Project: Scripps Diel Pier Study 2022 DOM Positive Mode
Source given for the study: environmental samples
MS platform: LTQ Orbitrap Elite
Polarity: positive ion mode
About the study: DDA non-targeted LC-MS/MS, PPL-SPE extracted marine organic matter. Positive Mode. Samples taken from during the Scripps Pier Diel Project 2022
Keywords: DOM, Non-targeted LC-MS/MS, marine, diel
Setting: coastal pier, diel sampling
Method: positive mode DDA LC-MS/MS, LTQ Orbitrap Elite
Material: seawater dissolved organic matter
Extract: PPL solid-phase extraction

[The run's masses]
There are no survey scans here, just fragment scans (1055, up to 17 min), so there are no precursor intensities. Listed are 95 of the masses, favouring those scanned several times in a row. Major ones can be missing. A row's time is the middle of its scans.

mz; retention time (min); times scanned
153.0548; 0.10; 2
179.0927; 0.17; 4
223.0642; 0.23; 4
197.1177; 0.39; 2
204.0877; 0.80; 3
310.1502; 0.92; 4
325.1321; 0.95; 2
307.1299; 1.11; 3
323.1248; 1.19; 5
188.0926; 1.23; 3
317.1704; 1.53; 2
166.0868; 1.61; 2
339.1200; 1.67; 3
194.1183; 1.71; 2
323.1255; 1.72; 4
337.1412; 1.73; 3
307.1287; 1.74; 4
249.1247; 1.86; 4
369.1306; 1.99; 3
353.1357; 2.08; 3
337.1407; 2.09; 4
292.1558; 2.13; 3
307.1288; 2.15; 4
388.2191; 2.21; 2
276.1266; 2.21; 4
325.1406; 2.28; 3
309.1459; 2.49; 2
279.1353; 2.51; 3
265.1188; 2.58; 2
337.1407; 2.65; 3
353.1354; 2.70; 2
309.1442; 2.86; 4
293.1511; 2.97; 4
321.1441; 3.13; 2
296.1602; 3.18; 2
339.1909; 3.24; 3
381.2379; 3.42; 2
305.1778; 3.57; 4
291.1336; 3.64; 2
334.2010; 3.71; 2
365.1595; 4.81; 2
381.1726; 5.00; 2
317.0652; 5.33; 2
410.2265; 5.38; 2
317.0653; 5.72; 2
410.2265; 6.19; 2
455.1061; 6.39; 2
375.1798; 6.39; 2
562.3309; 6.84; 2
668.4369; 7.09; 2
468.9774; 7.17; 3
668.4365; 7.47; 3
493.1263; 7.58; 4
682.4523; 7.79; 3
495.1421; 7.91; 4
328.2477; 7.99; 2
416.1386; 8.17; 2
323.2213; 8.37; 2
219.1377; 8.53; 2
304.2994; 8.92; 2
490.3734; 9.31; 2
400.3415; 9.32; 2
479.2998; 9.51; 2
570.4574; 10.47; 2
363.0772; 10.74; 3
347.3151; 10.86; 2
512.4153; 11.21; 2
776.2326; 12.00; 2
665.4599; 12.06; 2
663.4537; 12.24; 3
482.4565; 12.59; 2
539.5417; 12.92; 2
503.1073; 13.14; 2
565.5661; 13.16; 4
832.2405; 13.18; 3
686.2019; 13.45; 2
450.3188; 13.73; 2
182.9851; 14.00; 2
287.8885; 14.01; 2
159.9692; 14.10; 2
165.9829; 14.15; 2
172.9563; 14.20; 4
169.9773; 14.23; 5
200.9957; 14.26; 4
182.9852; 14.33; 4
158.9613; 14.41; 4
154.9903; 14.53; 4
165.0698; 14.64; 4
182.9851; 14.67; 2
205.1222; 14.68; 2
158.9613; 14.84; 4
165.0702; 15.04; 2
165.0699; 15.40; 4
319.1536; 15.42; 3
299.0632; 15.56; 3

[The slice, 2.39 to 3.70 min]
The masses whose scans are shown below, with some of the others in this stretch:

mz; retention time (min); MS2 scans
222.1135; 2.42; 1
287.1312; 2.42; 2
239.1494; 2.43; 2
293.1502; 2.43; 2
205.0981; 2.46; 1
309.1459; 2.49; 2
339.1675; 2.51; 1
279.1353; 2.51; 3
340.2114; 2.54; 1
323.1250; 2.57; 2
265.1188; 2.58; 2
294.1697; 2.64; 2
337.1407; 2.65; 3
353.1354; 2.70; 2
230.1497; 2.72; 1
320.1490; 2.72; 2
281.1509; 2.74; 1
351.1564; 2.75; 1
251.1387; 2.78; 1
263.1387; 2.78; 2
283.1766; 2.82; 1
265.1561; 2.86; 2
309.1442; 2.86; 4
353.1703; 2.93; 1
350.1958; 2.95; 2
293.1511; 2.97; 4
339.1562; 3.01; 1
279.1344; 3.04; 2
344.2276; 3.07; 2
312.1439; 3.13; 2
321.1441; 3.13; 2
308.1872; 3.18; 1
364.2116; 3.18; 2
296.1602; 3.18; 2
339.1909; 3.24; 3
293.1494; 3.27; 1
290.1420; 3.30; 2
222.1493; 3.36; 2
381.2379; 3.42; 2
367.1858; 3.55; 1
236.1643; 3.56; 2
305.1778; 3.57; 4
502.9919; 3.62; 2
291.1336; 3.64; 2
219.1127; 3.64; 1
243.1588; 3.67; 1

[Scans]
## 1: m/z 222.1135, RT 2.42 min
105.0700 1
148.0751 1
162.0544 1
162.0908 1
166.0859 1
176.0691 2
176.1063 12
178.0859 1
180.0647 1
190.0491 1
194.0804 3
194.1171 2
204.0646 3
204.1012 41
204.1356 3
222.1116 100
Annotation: Losses from the precursor: H2O to 204.1012, CH2O2 to 176.1063.

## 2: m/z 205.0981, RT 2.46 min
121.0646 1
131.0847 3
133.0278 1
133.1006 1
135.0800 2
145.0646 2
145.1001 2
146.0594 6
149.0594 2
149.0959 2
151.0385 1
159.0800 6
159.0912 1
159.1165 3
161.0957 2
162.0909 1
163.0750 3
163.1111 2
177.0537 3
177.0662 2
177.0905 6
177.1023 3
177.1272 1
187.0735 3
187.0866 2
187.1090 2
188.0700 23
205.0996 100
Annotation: Losses from the precursor: NH3 to 188.0700, CO to 177.1023. Fragments with one fitting formula: 159.0912 C10H11N2+, 149.0959 C10H13O+, 135.0800 C9H11O+, 133.1006 C10H13+, 131.0847 C10H11+.

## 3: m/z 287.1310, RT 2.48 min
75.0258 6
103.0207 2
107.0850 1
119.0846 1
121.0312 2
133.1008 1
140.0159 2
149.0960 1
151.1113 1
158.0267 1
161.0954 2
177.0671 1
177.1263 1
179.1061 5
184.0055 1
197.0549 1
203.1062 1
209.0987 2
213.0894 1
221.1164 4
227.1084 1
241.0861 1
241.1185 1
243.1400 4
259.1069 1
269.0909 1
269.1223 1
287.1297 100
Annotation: Losses from the precursor: CO2 to 243.1400, C2H4O2 to 227.1084. Ranked ion formulas (unconfirmed): C14H23O4S+, score 0.81. Top candidate: [M+H]+ of C14H22O4S. If C14H23O4S+: assigned product ions: 243.1400 C13H23O2S+, 227.1084 C12H19O2S+, 221.1164 C13H17O3+, 209.0987 C12H17OS+, 203.1062 C13H15O2+, 179.1061 C11H15O2+, 177.1263 C12H17O+, 161.0954 C11H13O+, 151.1113 C10H15O+, 149.0960 C10H13O+, 133.1008 C10H13+, 121.0312 C4H9O2S+, 119.0846 C9H11+, 107.0850 C8H11+, 103.0207 C4H7OS+, 75.0258 C3H7S+.

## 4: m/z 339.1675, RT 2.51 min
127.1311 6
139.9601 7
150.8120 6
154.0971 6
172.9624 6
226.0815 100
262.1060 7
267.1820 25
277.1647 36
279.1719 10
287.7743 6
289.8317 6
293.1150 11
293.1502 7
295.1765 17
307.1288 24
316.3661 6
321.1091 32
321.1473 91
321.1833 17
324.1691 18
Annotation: Losses from the precursor: CO2 to 295.1765. Fragments with one fitting formula: 154.0971 C7H12N3O+.

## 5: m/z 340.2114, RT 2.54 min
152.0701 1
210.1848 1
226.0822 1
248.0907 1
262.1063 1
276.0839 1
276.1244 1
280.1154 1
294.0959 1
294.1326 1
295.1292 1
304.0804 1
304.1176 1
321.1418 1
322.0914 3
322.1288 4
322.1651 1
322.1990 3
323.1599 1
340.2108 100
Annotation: Tentative composition C18H30NO5+. This ion alone may not settle the call.

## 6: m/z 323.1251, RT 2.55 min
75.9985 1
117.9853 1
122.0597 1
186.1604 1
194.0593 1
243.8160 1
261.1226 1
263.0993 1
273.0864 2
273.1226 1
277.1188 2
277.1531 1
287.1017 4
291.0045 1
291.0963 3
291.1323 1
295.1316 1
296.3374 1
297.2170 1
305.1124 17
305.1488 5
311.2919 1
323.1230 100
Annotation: Losses from the precursor: H2O to 305.1124, CH2O2 to 277.1188.

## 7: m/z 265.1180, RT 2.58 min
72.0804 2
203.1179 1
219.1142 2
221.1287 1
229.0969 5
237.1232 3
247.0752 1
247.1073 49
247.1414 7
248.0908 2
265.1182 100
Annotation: C13H17N2O4+; most likely C13H16N2O4 as [M+H]+. No structure assigned.
Assigned peaks:
- 229.0969 = C13H13N2O2+
- 237.1232 = C12H17N2O3+
- 247.1073 = C13H15N2O3+
- 265.1182 = C13H17N2O4+ precursor

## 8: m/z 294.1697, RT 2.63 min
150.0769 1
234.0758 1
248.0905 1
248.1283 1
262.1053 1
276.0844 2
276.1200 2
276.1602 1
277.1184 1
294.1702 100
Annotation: Tentative composition C16H24NO4+. The call may need more than this one scan.

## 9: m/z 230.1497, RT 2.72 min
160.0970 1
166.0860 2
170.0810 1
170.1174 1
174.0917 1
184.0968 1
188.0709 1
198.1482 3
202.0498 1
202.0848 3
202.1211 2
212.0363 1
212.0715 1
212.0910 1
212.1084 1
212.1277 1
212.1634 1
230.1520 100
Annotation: Fragments with one fitting formula: 170.1174 C9H16NO2+, 170.0810 C8H12NO3+.

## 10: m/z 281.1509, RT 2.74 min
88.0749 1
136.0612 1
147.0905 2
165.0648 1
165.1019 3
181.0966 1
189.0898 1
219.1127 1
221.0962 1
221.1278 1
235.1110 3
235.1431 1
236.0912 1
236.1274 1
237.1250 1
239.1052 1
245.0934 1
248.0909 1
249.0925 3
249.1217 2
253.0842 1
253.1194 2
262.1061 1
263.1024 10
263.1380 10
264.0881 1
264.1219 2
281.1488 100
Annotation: Losses from the precursor: C2H4 to 253.1194, C2H7N to 236.0912. Fragments with one fitting formula: 165.1019 C9H13N2O+, 136.0612 C5H6N5+, 88.0749 C4H10NO+.

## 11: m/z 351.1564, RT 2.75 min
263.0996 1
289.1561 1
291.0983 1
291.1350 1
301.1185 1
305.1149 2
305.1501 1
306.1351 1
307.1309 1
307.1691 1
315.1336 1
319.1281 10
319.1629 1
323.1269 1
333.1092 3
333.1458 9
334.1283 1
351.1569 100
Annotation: Reads as metal adduct ion.

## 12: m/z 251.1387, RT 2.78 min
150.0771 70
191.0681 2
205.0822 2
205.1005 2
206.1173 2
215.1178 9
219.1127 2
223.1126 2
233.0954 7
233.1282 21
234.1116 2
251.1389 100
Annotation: Tentative composition C13H19N2O3+.

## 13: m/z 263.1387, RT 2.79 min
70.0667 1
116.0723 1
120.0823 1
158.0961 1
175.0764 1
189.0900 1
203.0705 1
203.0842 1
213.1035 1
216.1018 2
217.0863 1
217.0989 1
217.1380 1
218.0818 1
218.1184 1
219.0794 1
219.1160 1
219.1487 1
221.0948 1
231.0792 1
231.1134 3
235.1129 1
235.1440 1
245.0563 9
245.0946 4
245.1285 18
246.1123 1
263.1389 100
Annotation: Ion formula C14H19N2O3+; adduct and structure open.

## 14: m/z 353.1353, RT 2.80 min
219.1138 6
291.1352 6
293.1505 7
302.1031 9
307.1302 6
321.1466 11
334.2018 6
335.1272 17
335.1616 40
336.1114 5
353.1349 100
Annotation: Tentative composition C19H22NaO5+. A better scan would help confirm this.

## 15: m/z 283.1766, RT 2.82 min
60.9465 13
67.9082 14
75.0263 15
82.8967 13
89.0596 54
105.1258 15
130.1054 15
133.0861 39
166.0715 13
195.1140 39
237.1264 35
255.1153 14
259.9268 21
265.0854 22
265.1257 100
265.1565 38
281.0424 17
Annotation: Fragments with one fitting formula: 89.0596 C4H9O2+.

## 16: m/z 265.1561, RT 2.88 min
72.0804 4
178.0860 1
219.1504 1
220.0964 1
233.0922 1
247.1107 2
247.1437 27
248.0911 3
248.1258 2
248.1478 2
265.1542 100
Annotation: Losses from the precursor: H2O to 247.1437. Fragments with one fitting formula: 72.0804 C4H10N+.

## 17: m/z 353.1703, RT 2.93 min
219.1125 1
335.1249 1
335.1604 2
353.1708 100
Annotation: Tentative composition C17H25N2O6+. A better scan would help confirm this.

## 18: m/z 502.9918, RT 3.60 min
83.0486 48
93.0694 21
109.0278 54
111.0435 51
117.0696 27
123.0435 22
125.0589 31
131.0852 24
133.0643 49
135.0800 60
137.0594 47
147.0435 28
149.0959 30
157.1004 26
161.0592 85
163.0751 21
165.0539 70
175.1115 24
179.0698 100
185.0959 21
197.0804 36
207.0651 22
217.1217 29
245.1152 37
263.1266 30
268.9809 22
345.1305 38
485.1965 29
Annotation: Fragments with one fitting formula: 157.1004 C12H13+, 149.0959 C10H13O+, 137.0594 C8H9O2+, 135.0800 C9H11O+, 131.0852 C10H11+, 125.0589 C7H9O2+, 123.0435 C7H7O2+, 117.0696 C9H9+, 111.0435 C6H7O2+, 109.0278 C6H5O2+, 93.0694 C7H9+, 83.0486 C5H7O+.

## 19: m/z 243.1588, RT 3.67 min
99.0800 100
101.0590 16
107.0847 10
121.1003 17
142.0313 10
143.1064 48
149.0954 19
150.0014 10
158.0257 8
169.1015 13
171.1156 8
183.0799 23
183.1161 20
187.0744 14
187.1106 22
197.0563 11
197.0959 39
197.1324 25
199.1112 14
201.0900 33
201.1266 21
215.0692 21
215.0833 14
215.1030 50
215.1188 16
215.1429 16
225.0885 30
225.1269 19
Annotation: Tentative composition C13H23O4+. A better scan would help confirm this.

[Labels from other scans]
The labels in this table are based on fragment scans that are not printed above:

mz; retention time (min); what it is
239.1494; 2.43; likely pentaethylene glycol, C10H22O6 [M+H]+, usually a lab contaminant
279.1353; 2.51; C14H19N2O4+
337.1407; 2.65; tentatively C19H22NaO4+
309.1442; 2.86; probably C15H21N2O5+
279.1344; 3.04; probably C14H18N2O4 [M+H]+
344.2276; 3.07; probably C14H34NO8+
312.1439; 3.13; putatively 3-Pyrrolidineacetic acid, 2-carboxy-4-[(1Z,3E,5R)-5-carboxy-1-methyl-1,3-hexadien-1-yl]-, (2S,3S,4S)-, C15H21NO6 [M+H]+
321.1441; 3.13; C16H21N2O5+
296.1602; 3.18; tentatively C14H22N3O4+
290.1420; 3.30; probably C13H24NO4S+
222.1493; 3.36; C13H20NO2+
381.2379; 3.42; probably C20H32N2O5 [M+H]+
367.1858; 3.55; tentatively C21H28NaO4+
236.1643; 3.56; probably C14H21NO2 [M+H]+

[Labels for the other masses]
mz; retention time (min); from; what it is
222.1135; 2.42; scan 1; no label
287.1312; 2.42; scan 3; no label
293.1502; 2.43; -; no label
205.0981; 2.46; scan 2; no label
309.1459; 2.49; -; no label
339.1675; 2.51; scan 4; no label
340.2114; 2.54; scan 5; tentatively C18H30NO5+
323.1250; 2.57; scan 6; no label
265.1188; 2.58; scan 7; probably C13H16N2O4 [M+H]+
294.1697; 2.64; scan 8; tentatively C16H24NO4+
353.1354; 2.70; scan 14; tentatively C19H22NaO5+
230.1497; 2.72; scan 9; no label
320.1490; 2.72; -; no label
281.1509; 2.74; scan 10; no label
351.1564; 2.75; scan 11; probably a metal adduct ion
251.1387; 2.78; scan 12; tentatively C13H19N2O3+
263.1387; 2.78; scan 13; probably C14H19N2O3+
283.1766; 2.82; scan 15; no label
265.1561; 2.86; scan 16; no label
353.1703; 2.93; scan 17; tentatively C17H25N2O6+
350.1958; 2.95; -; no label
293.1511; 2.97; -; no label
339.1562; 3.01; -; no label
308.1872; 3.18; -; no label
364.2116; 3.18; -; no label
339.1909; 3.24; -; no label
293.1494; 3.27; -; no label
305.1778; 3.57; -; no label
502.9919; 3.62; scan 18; no label
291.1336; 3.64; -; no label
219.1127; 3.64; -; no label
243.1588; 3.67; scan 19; tentatively C13H23O4+